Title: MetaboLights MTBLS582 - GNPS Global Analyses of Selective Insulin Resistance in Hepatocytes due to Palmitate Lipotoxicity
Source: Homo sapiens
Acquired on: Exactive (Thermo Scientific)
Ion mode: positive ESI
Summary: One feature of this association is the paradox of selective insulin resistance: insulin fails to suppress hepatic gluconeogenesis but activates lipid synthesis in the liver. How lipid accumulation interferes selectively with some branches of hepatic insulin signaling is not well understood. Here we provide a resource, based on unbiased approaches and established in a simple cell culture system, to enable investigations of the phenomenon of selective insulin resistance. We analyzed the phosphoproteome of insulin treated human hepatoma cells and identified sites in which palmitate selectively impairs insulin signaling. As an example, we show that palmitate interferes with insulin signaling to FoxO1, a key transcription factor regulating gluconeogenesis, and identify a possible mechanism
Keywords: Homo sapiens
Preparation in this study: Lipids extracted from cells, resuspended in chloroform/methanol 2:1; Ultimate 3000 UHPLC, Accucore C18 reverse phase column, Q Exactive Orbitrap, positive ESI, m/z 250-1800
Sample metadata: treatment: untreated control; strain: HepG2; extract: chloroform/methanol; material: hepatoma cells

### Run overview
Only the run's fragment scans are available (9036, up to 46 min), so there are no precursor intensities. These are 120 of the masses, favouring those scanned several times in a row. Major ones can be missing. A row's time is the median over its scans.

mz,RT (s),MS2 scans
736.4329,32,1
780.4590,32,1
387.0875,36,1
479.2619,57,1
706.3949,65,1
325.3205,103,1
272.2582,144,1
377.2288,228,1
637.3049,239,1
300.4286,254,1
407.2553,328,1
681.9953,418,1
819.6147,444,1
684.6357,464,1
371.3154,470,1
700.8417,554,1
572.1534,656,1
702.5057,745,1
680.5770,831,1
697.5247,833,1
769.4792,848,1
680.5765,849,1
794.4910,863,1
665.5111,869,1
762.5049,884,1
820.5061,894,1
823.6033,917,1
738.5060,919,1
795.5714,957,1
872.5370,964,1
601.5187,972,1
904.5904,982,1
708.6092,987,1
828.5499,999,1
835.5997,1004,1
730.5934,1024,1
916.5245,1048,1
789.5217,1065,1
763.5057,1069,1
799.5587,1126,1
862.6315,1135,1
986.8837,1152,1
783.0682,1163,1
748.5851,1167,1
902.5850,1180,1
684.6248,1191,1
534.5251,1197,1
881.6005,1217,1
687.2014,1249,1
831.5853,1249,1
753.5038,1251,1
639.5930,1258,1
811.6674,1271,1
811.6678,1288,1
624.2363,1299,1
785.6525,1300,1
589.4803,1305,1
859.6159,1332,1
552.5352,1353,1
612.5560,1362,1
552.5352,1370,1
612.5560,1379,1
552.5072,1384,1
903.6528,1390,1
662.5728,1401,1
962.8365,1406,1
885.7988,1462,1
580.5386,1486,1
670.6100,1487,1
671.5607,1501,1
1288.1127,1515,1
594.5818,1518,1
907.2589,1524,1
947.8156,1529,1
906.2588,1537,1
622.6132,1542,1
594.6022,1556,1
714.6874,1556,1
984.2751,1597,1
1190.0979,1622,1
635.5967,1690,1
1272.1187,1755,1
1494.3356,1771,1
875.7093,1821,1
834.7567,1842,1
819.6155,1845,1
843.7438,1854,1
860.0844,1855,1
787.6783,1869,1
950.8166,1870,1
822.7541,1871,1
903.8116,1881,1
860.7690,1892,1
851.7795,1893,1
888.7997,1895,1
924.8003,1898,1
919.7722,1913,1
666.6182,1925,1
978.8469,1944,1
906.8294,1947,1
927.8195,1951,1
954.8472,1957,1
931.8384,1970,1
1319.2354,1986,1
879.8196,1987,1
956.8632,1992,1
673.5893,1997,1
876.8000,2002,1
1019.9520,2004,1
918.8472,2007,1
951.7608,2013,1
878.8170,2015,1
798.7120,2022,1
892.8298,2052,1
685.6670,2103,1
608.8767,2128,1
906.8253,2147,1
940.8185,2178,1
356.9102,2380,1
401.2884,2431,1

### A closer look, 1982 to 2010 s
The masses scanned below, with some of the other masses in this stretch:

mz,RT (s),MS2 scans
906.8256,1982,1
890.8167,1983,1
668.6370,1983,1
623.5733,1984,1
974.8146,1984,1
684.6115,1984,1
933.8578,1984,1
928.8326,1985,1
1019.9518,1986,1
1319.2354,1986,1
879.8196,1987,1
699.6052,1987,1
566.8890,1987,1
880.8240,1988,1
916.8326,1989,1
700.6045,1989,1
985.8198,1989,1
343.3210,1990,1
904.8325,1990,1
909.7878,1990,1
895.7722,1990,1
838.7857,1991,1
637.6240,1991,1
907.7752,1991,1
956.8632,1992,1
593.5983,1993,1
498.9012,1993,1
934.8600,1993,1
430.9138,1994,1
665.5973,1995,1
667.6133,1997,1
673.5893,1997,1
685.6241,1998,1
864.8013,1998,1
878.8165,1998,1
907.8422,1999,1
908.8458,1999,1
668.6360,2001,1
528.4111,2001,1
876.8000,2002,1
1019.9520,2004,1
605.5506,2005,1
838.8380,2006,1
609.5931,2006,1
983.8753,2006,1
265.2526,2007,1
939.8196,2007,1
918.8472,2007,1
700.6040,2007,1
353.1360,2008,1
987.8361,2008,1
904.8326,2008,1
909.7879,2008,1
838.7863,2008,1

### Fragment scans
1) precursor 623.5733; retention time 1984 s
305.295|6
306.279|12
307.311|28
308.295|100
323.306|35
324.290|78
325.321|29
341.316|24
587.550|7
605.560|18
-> Ion C38H75N2O4+, likely [M+H]+ of C38H74N2O4; structure open.

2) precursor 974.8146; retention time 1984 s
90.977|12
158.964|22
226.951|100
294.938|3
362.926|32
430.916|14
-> Reads as salt cluster ion. (p = 0.88)

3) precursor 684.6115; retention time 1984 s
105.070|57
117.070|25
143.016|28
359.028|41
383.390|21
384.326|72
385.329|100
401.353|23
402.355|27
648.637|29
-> Losses from the precursor: HCl to 648.637. Low-mass fragments fit 117.070 C9H9+, 105.070 C8H9+.

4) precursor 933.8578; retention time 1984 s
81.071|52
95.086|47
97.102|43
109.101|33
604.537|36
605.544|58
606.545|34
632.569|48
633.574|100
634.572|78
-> Ion formula C58H113N2O6+; adduct and structure open. This ion alone may not settle the call.

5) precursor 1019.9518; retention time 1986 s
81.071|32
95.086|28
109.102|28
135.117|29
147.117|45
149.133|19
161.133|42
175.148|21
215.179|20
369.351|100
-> Low-mass fragments fit 149.133 C11H17+, 135.117 C10H15+, 109.102 C8H13+, 95.086 C7H11+, 81.071 C6H9+.

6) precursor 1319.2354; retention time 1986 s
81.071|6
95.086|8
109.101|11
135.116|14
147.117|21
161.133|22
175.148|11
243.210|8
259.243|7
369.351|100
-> Tentative composition C90H160NO4+. This ion alone may not settle the call.

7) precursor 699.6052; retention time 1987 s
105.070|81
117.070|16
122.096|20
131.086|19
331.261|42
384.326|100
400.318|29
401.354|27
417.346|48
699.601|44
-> Tentative composition C44H79N2O4+. (p = 0.64).
Peaks:
- 105.070 C8H9+
- 117.070 C9H9+
- 122.096 C8H12N+
- 131.086 C10H11+
- 331.261 C17H35N2O4+
- 401.354 C26H45N2O+
- 699.601 C44H79N2O4+ precursor
Ranked candidates for C44H78N2O4 [M+H]+:
- CCCCCCC(O)CC=CCCCCCCCC(=O)NCc1cccc(CNC(=O)CCCCCCCCCCC(O)CCCCCC)c1 (in silico) 0.15
- other 0.85

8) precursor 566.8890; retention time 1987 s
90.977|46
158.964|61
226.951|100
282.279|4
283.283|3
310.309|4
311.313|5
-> Reads as salt cluster ion. (p = 0.80)

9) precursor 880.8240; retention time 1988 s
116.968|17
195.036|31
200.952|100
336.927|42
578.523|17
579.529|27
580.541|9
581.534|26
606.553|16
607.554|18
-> Tentative composition C55H108NO6+. The selected precursor is its M+2 isotope peak.

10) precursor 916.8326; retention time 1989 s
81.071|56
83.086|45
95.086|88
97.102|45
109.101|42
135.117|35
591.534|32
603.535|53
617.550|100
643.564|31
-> Level 3: TG 55:3 | C58H106O6 | [M+NH4]+.
Peaks:
- 81.071 C6H9+
- 83.086 C6H11+
- 95.086 C7H11+
- 97.102 C7H13+
- 109.101 C8H13+
- 135.117 C10H15+
- 603.535 C39H71O4+

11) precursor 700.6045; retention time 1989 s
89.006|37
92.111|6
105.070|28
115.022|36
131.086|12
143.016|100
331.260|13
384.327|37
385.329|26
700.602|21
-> Low-mass fragments fit 131.086 C10H11+, 105.070 C8H9+.

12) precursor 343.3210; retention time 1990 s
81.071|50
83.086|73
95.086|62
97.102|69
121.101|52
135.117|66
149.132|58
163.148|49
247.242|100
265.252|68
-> Ion C21H43O3+, likely [M+H]+ of C21H42O3; structure open. (p = 0.99). Class: Fatty Acyls.
Peaks:
- 81.071 C6H9+
- 83.086 C6H11+
- 95.086 C7H11+
- 97.102 C7H13+
- 121.101 C9H13+
- 135.117 C10H15+
- 149.132 C11H17+
- 163.148 C12H19+

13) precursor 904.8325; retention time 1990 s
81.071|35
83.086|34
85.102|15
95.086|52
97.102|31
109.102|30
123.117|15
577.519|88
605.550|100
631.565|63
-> Lipid: TG 54:2 (C57H106O6, [M+NH4]+).
Peaks:
- 81.071 C6H9+
- 83.086 C6H11+
- 85.102 C6H13+
- 95.086 C7H11+
- 97.102 C7H13+
- 109.102 C8H13+
- 123.117 C9H15+

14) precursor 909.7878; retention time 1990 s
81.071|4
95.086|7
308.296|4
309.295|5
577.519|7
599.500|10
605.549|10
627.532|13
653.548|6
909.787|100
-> Appears at about the same time as scan 13, and the two masses fit one molecule, C57H106O6, as [M+NH4]+ there and [M+Na]+ here. That would make the ion C57H106NaO6+.
Peaks:
- 81.071 C6H9+
- 95.086 C7H11+
- 605.549 C37H74NaO4+
- 653.548 C41H74NaO4+
- 909.787 C57H106NaO6+ precursor

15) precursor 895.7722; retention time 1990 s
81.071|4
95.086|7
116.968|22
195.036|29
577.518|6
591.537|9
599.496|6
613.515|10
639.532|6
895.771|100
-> Ion formula C56H104NaO6+; adduct and structure open. This ion alone may not settle the call.

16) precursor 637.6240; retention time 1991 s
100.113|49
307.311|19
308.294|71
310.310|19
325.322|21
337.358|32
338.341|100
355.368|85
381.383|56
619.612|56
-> Ion C40H81N2O3+, likely [M+H]+ of C40H80N2O3; structure open.

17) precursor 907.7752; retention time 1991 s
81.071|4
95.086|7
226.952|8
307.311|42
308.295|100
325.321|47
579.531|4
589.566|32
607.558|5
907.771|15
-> Tentative composition C57H104NaO6+. This ion alone may not settle the call. Much of the strong signal is not assigned to this ion.

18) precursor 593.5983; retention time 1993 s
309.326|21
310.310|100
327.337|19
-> Ion formula C38H77N2O2+; adduct and structure open.

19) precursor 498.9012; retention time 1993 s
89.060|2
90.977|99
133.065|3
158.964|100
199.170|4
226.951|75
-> Reads as salt cluster ion. (p = 0.96)

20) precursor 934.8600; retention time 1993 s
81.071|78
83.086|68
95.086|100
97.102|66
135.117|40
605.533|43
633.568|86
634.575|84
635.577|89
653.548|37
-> Low-mass fragments fit 97.102 C7H13+, 95.086 C7H11+, 83.086 C6H11+, 81.071 C6H9+.

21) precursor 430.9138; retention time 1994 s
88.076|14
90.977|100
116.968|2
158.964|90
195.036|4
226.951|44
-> Reads as salt cluster ion. (p = 0.84)

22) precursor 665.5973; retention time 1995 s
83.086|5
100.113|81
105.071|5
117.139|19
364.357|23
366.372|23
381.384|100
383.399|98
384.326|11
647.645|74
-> Low-mass fragments fit 117.139 C6H17N2+, 100.113 C6H14N+.

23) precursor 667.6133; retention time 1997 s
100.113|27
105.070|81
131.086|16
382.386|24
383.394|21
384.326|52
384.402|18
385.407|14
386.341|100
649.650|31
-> Low-mass fragments fit 131.086 C10H11+, 105.070 C8H9+, 100.113 C6H14N+.

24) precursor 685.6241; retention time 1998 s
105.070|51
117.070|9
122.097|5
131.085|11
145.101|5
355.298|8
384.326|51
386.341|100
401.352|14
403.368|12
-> Tentative composition C44H81N2O3+.

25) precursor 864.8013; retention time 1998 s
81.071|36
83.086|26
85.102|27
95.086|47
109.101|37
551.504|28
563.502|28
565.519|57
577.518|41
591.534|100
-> triacylglycerol; TG 51:1; C54H102O6; [M+NH4]+. Only the total of carbons and double bonds is known.
Peaks:
- 81.071 C6H9+
- 83.086 C6H11+
- 85.102 C6H13+
- 95.086 C7H11+
- 109.101 C8H13+
- 551.504 C35H67O4+
- 565.519 C36H69O4+

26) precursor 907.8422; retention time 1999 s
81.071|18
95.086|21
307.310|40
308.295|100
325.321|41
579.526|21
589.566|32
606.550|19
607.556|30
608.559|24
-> Tentative composition C56H111N2O6+. This ion alone may not settle the call.

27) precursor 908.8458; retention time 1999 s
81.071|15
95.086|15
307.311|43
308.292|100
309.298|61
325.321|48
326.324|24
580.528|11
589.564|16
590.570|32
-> Low-mass fragments fit 95.086 C7H11+, 81.071 C6H9+.

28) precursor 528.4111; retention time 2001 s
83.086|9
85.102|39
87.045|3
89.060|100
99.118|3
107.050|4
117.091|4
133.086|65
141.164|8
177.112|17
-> Tentatively CCCCCCCCCCOCCOCCOCCOCCOCCOCCOCCOCCO or a related isomer (C26H54O9, [M+NH4]+). (p = 0.52). Class: Organooxygen compounds.
Peaks:
- 83.086 C6H11+
- 85.102 C6H13+
- 89.060 C4H9O2+
- 133.086 C6H13O3+
- 141.164 C10H21+
- 177.112 C8H17O4+
Ranked candidates for C26H54O9 [M+NH4]+:
- CCCCCCCCCCOCCOCCOCCOCCOCCOCCOCCOCCO 0.47
- CC(C)CCCCCCCOCCOCCOCCOCCOCCOCCOCCOCCO 0.08
- CCCCCC(CCC)COCCOCCOCCOCCOCCOCCOCCOCCO 0.04
- other 0.41

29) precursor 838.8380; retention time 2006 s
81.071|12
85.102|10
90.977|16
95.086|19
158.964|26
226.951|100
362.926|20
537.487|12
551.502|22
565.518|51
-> Reads as salt cluster ion. (p = 0.82)

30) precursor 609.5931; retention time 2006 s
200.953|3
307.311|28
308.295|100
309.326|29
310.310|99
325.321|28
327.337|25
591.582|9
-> Ion formula C38H77N2O3+; adduct and structure open.

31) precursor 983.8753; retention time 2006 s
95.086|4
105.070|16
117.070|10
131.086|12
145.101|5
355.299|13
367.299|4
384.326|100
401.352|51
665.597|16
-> Low-mass fragments fit 131.086 C10H11+, 117.070 C9H9+, 105.070 C8H9+.

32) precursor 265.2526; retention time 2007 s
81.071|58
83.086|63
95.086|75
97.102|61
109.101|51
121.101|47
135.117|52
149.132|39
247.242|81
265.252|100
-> Ion formula C18H33O+; adduct and structure open. (p = 1.00). Class: Fatty Acyls.
Peaks:
- 81.071 C6H9+
- 83.086 C6H11+
- 95.086 C7H11+
- 97.102 C7H13+
- 109.101 C8H13+
- 121.101 C9H13+
- 135.117 C10H15+
- 149.132 C11H17+
- 265.252 C18H33O+ precursor

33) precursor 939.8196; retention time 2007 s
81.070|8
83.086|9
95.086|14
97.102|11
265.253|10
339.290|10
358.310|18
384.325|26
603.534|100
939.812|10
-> Low-mass fragments fit 97.102 C7H13+, 95.086 C7H11+, 83.086 C6H11+, 81.070 C6H9+.

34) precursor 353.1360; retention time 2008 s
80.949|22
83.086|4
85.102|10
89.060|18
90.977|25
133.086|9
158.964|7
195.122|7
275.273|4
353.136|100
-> Low-mass fragments fit 133.086 C6H13O3+, 89.060 C4H9O2+, 85.102 C6H13+, 83.086 C6H11+.

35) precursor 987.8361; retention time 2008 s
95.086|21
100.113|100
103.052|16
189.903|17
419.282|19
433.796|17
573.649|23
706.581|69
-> Low-mass fragments fit 100.113 C6H14N+, 95.086 C7H11+.

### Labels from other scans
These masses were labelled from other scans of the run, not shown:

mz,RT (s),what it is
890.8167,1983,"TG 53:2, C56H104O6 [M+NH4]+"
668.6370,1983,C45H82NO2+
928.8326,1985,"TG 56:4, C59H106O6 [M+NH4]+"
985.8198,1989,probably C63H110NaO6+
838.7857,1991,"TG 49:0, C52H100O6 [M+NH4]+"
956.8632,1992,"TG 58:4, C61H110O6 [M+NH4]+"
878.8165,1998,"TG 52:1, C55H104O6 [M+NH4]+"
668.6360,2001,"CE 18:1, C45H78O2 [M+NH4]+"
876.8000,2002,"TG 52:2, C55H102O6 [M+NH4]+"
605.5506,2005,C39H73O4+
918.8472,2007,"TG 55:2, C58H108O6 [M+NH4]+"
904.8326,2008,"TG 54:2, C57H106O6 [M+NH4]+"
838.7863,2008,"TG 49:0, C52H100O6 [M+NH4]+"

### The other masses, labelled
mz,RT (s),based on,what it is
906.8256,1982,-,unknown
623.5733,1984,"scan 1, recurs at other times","probably C38H74N2O4 [M+H]+ (perhaps background, or a peak's tail)"
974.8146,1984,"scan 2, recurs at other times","probably a salt cluster ion (perhaps background, or a peak's tail)"
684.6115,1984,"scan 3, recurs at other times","unknown (perhaps background, or a peak's tail)"
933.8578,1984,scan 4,probably C58H113N2O6+
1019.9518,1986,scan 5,unknown
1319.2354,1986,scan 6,tentatively C90H160NO4+
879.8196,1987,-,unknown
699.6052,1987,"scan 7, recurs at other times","tentatively C44H79N2O4+ (perhaps background, or a peak's tail)"
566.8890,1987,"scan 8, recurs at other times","probably a salt cluster ion (perhaps background, or a peak's tail)"
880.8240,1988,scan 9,perhaps an isotope peak of C55H108NO6+
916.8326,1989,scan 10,"TG 55:3, C58H106O6 [M+NH4]+"
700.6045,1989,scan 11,unknown
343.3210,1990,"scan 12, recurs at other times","probably C21H42O3 [M+H]+ (perhaps background, or a peak's tail)"
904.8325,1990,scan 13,"TG 54:2, C57H106O6 [M+NH4]+"
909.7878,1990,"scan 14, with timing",probably [M+Na]+ of the molecule that gives 904.8325 (TG 54:2)
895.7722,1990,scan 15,probably C56H104NaO6+
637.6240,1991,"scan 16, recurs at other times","probably C40H80N2O3 [M+H]+ (perhaps background, or a peak's tail)"
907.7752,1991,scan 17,tentatively C57H104NaO6+ (the spectrum may be mixed)
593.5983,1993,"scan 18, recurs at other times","probably C38H77N2O2+ (perhaps background, or a peak's tail)"
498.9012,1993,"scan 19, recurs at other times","probably a salt cluster ion (perhaps background, or a peak's tail)"
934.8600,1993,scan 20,unknown
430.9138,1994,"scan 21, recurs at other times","probably a salt cluster ion (perhaps background, or a peak's tail)"
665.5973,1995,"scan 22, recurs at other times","unknown (perhaps background, or a peak's tail)"
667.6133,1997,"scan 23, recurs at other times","unknown (perhaps background, or a peak's tail)"
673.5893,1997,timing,probably [M+Na]+ of the molecule that gives 668.6360 (CE 18:1)
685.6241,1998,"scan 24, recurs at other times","tentatively C44H81N2O3+ (perhaps background, or a peak's tail)"
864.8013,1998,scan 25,"TG 51:1, C54H102O6 [M+NH4]+"
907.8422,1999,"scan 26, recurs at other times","tentatively C56H111N2O6+ (perhaps background, or a peak's tail)"
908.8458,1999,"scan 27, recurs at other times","unknown (perhaps background, or a peak's tail)"
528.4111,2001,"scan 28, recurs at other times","tentatively CCCCCCCCCCOCCOCCOCCOCCOCCOCCOCCOCCO or an isomer, C26H54O9 [M+NH4]+, usually a lab contaminant (perhaps background, or a peak's tail)"
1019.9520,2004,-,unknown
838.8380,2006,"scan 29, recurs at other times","probably a salt cluster ion (perhaps background, or a peak's tail)"
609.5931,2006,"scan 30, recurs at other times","probably C38H77N2O3+ (perhaps background, or a peak's tail)"
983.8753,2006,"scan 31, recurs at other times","unknown (perhaps background, or a peak's tail)"
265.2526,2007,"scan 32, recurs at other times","C18H33O+ (perhaps background, or a peak's tail)"
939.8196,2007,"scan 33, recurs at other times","unknown (perhaps background, or a peak's tail)"
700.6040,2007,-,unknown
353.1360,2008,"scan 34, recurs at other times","unknown (perhaps background, or a peak's tail)"
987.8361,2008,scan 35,unknown
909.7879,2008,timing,probably [M+Na]+ of the molecule that gives 904.8326 (TG 54:2)

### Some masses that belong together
- At 1990 s, 2 masses probably come from one molecule, TG 54:2 (C57H106O6): 904.8325 [M+NH4]+ and 909.7878 [M+Na]+.
- At 2001 s, 2 masses probably come from one molecule, CE 18:1 (C45H78O2): 668.6360 [M+NH4]+ and 673.5893 [M+Na]+.
- At 2008 s, 2 masses probably come from one molecule, TG 54:2 (C57H106O6): 904.8326 [M+NH4]+ and 909.7879 [M+Na]+.